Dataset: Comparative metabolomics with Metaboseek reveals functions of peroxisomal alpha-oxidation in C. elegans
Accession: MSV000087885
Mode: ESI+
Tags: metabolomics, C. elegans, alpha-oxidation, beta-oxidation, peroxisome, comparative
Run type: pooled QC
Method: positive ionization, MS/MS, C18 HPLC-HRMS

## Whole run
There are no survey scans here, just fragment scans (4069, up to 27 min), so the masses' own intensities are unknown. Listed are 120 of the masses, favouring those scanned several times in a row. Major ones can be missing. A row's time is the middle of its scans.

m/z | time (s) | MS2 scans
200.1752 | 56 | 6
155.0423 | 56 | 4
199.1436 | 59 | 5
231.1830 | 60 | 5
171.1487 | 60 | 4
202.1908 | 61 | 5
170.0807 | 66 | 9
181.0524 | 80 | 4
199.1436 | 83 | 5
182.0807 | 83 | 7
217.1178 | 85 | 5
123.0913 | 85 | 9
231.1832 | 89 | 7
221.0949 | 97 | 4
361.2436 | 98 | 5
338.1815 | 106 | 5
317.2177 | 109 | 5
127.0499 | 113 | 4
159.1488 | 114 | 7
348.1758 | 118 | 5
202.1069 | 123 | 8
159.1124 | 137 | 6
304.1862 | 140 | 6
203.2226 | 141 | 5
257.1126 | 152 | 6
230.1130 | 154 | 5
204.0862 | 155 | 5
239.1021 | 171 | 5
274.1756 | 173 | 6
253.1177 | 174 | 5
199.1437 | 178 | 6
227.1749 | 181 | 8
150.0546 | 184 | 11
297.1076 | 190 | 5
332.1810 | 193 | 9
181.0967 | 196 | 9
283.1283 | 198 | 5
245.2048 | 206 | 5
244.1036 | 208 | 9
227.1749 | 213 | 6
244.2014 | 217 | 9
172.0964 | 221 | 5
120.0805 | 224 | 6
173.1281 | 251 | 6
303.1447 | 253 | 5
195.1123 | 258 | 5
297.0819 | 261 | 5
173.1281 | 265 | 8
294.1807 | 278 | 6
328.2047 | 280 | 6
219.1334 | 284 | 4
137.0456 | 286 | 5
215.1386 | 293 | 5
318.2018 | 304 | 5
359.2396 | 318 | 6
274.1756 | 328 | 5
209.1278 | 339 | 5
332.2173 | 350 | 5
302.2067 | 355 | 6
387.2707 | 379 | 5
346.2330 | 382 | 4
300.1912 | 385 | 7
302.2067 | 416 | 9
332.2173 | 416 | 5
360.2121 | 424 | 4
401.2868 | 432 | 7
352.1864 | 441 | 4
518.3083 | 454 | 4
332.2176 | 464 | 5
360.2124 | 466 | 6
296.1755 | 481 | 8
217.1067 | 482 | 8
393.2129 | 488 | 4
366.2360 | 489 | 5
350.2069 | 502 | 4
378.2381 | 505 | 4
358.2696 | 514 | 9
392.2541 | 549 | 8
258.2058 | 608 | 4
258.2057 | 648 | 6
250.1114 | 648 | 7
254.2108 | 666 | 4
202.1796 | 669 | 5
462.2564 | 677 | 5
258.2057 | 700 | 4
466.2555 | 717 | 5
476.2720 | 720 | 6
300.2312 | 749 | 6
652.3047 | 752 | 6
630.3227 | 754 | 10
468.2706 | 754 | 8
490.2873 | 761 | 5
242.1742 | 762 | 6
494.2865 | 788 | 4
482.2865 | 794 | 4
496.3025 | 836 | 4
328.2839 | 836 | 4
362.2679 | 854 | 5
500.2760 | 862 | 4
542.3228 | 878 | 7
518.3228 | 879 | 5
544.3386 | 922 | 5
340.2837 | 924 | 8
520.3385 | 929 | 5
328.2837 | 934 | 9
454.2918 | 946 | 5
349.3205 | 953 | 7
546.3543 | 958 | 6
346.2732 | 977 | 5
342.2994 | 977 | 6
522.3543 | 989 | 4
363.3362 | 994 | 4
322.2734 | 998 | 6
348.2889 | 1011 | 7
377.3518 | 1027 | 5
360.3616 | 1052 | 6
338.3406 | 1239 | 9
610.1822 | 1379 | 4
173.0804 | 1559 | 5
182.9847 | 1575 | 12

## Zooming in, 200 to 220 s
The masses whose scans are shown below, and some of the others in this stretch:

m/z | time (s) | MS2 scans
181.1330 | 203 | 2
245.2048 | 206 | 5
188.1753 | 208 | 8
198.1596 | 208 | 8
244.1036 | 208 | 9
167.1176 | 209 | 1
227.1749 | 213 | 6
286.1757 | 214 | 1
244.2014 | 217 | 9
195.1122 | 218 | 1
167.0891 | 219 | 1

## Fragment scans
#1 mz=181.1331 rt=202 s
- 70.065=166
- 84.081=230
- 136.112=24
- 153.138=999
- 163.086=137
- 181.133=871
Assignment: Ion formula C10H17N2O+; adduct and structure open. Estimated probability 1.00.
Peak formulas, by exact mass: m/z 70.065 C4H8N+ (C6H9NO lost); m/z 84.081 C5H10N+ (C5H7NO lost); m/z 153.138 C9H17N2+ (CO lost); m/z 181.133 C10H17N2O+ precursor
Structure candidates for C10H16N2O [M+H]+, most likely first: 9% Smipine, O=CN1CCCCC1C1=NCCC1; 8% O=C1C2CCCN2CC2CCCN12 (in silico); 83% something else

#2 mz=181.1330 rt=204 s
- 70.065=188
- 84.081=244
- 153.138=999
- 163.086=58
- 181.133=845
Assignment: Ion formula C10H17N2O+; adduct and structure open. Estimated probability 1.00.
Peak formulas, by exact mass: m/z 70.065 C4H8N+ (C6H9NO lost); m/z 84.081 C5H10N+ (C5H7NO lost); m/z 153.138 C9H17N2+ (CO lost); m/z 181.133 C10H17N2O+ precursor
Structure candidates for C10H16N2O [M+H]+, most likely first: 9% Smipine, O=CN1CCCCC1C1=NCCC1; 8% O=C1C2CCCN2CC2CCCN12 (in silico); 83% something else

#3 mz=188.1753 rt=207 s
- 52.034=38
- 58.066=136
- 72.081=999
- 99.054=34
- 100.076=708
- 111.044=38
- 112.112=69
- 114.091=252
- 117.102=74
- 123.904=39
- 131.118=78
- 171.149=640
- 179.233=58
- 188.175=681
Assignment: N8-Acetylspermidine, CC(=O)NCCCCNCCCN; C9H21N3O, [M+H]+. No standard was run. Estimated probability 0.93. Class: Carboximidic acids and derivatives.
Peak formulas, by exact mass: m/z 58.066 C3H8N+ (C6H14N2O lost); m/z 72.081 C4H10N+ (C5H12N2O lost); m/z 100.076 C5H10NO+ (piece *CCCNC(C)=O); m/z 112.112 C7H14N+ (C2H8N2O lost); m/z 114.091 C6H12NO+ (piece *CCCCNC(C)=O); m/z 117.102 C5H13N2O+ (C4H9N lost); m/z 131.118 C6H15N2O+ (piece *NCCCCNC(C)=O); m/z 171.149 C9H19N2O+ (NH3 lost); m/z 188.175 C9H22N3O+ precursor
Structure candidates for C9H21N3O [M+H]+, most likely first: 93% N8-Acetylspermidine, CC(=O)NCCCCNCCCN; 7% something else

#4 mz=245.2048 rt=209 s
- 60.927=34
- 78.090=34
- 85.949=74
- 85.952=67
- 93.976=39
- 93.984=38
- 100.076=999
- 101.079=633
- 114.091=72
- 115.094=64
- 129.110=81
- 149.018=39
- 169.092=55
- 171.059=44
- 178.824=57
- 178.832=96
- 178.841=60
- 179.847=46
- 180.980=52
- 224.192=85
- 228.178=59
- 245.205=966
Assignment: C12H26N3O2+; most likely C12H25N3O2 as [M+H]+. No structure assigned. Estimated probability 0.83. Class: Carboxylic acids and derivatives. The selected precursor is its M+1 isotope peak.

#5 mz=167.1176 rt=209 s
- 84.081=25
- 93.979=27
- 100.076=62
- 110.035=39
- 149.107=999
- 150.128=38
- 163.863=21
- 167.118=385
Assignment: C9H15N2O+; most likely C9H14N2O as [M+H]+. No structure assigned. Estimated probability 0.90.
Peak formulas, by exact mass: m/z 100.076 C5H10NO+ (C4H5N lost); m/z 149.107 C9H13N2+ (H2O lost); m/z 167.118 C9H15N2O+ precursor

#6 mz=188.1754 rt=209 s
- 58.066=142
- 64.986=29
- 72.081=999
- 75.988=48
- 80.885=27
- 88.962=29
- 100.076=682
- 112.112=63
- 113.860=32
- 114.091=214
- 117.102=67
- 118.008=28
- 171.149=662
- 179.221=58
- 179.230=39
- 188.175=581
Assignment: [M+H]+ of C9H21N3O; probably N8-Acetylspermidine, CC(=O)NCCCCNCCCN or a near isomer. Estimated probability 0.71. Class: Carboximidic acids and derivatives.
Peak formulas, by exact mass: m/z 58.066 C3H8N+ (C6H14N2O lost); m/z 72.081 C4H10N+ (C5H12N2O lost); m/z 100.076 C5H10NO+ (C4H12N2 lost); m/z 112.112 C7H14N+ (C2H8N2O lost); m/z 114.091 C6H12NO+ (C3H10N2 lost); m/z 117.102 C5H13N2O+ (C4H9N lost); m/z 171.149 C9H19N2O+ (NH3 lost); m/z 188.175 C9H22N3O+ precursor

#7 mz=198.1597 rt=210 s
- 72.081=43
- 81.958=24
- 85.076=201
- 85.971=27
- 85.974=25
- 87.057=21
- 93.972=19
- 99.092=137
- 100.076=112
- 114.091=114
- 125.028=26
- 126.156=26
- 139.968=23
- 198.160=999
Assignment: Ion formula probably C10H20N3O+. Estimated probability 0.70.
Peak formulas, by exact mass: m/z 72.081 C4H10N+ (C6H10N2O lost); m/z 85.076 C4H9N2+ (C6H11NO lost); m/z 99.092 C5H11N2+ (C5H9NO lost); m/z 100.076 C5H10NO+ (C5H10N2 lost); m/z 114.091 C6H12NO+ (C4H8N2 lost); m/z 198.160 C10H20N3O+ precursor

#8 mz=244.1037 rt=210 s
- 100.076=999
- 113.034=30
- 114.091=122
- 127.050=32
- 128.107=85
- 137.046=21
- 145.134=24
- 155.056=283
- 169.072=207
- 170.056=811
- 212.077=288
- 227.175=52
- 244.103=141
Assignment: Mass differences fit CH4O to 212.077, C2H5NO2 to 169.072. Fragments with one fitting formula: 170.056 C6H8N3O3+, 169.072 C6H9N4O2+, 128.107 C7H14NO+, 114.091 C6H12NO+, 100.076 C5H10NO+.

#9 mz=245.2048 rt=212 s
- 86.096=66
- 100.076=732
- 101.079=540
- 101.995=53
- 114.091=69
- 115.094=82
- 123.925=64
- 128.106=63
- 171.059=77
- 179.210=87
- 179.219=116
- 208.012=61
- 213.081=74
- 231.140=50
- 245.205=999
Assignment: Ion formula C12H26N3O2+; adduct and structure open. The selected precursor is its M+1 isotope peak.

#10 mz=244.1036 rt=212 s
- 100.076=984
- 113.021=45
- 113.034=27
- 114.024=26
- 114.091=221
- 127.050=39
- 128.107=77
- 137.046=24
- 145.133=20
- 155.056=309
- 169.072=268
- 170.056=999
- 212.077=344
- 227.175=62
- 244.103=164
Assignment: Mass differences fit CH4O to 212.077, C2H5NO2 to 169.072. Fragments with one fitting formula: 170.056 C6H8N3O3+, 169.072 C6H9N4O2+, 128.107 C7H14NO+, 114.091 C6H12NO+, 100.076 C5H10NO+.

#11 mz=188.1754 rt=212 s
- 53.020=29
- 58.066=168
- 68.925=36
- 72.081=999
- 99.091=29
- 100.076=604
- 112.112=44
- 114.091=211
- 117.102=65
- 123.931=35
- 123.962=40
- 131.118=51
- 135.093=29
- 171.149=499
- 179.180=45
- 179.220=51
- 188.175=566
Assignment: [M+H]+ of C9H21N3O; probably N8-Acetylspermidine, CC(=O)NCCCCNCCCN or a near isomer. Estimated probability 0.72. Class: Carboximidic acids and derivatives.
Peak formulas, by exact mass: m/z 58.066 C3H8N+ (C6H14N2O lost); m/z 72.081 C4H10N+ (C5H12N2O lost); m/z 100.076 C5H10NO+ (C4H12N2 lost); m/z 112.112 C7H14N+ (C2H8N2O lost); m/z 114.091 C6H12NO+ (C3H10N2 lost); m/z 117.102 C5H13N2O+ (C4H9N lost); m/z 131.118 C6H15N2O+ (C3H7N lost); m/z 171.149 C9H19N2O+ (NH3 lost); m/z 188.175 C9H22N3O+ precursor

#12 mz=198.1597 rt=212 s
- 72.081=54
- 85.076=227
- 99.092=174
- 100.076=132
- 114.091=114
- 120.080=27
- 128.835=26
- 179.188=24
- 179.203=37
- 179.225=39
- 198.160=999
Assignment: Ion formula C10H20N3O+; adduct and structure open. Estimated probability 0.99.
Peak formulas, by exact mass: m/z 72.081 C4H10N+ (C6H10N2O lost); m/z 85.076 C4H9N2+ (C6H11NO lost); m/z 99.092 C5H11N2+ (C5H9NO lost); m/z 100.076 C5H10NO+ (C5H10N2 lost); m/z 114.091 C6H12NO+ (C4H8N2 lost); m/z 120.080 C8H10N+; m/z 198.160 C10H20N3O+ precursor

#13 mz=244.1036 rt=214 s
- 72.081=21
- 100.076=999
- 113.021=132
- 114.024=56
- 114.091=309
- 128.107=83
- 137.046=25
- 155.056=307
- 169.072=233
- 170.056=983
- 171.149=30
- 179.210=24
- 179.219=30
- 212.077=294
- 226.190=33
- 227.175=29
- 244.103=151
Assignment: Mass differences fit CH4O to 212.077, C2H5NO2 to 169.072. Fragments with one fitting formula: 170.056 C6H8N3O3+, 169.072 C6H9N4O2+, 128.107 C7H14NO+, 114.091 C6H12NO+, 100.076 C5H10NO+.

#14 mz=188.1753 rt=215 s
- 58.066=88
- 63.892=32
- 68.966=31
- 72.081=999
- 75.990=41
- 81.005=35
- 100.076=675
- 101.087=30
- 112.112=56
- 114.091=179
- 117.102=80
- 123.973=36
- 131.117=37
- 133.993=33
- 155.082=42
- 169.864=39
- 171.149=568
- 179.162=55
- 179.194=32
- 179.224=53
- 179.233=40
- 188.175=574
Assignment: [M+H]+ of C9H21N3O; probably N8-Acetylspermidine, CC(=O)NCCCCNCCCN or a near isomer. Estimated probability 0.71. Class: Carboximidic acids and derivatives.
Peak formulas, by exact mass: m/z 58.066 C3H8N+ (C6H14N2O lost); m/z 72.081 C4H10N+ (C5H12N2O lost); m/z 100.076 C5H10NO+ (C4H12N2 lost); m/z 112.112 C7H14N+ (C2H8N2O lost); m/z 114.091 C6H12NO+ (C3H10N2 lost); m/z 117.102 C5H13N2O+ (C4H9N lost); m/z 171.149 C9H19N2O+ (NH3 lost); m/z 188.175 C9H22N3O+ precursor

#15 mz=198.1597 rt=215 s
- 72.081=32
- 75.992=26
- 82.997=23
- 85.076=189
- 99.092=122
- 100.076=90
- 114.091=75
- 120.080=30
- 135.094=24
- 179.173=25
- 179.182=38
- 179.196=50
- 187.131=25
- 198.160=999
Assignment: Ion formula probably C10H20N3O+. Estimated probability 0.70.
Peak formulas, by exact mass: m/z 72.081 C4H10N+ (C6H10N2O lost); m/z 85.076 C4H9N2+ (C6H11NO lost); m/z 99.092 C5H11N2+ (C5H9NO lost); m/z 100.076 C5H10NO+ (C5H10N2 lost); m/z 114.091 C6H12NO+ (C4H8N2 lost); m/z 120.080 C8H10N+; m/z 198.160 C10H20N3O+ precursor

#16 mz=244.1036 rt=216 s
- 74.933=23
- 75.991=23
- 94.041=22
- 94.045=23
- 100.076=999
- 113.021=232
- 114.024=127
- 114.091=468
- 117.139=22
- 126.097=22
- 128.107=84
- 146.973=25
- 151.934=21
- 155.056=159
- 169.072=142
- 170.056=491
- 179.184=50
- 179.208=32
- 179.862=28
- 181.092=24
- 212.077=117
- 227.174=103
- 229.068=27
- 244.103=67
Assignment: Mass differences fit CH4O to 212.077, C2H5NO2 to 169.072. Fragments with one fitting formula: 170.056 C6H8N3O3+, 169.072 C6H9N4O2+, 128.107 C7H14NO+, 114.091 C6H12NO+, 100.076 C5H10NO+.

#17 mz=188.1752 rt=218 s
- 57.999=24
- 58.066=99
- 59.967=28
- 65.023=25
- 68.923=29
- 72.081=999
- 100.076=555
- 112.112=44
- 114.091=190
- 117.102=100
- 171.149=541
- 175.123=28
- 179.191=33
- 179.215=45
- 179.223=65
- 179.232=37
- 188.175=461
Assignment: [M+H]+ of C9H21N3O; probably N8-Acetylspermidine, CC(=O)NCCCCNCCCN or a near isomer. Estimated probability 0.71. Class: Carboximidic acids and derivatives.
Peak formulas, by exact mass: m/z 58.066 C3H8N+ (C6H14N2O lost); m/z 72.081 C4H10N+ (C5H12N2O lost); m/z 100.076 C5H10NO+ (C4H12N2 lost); m/z 112.112 C7H14N+ (C2H8N2O lost); m/z 114.091 C6H12NO+ (C3H10N2 lost); m/z 117.102 C5H13N2O+ (C4H9N lost); m/z 171.149 C9H19N2O+ (NH3 lost); m/z 188.175 C9H22N3O+ precursor

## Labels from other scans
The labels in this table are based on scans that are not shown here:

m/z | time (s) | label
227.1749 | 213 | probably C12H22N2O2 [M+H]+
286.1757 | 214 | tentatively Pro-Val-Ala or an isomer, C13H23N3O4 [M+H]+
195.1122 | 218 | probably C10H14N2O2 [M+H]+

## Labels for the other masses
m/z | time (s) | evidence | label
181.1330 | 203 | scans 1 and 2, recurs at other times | C10H17N2O+ (perhaps background, or a peak's tail)
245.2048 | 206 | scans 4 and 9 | perhaps an isotope peak of C12H26N3O2+
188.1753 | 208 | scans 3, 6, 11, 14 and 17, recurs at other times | N8-Acetylspermidine, C9H21N3O [M+H]+ (perhaps background, or a peak's tail)
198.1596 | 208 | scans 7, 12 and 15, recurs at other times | tentatively C10H20N3O+ (perhaps background, or a peak's tail)
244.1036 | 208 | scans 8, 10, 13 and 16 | unknown
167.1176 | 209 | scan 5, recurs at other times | probably C9H14N2O [M+H]+ (perhaps background, or a peak's tail)
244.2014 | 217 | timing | probably [M+NH4]+ of the molecule that gives 227.1749 (C12H22N2O2)
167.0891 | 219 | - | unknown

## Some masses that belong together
- At 213 s, 2 masses probably come from one molecule, C12H22N2O2: 227.1749 [M+H]+ and 244.2014 [M+NH4]+.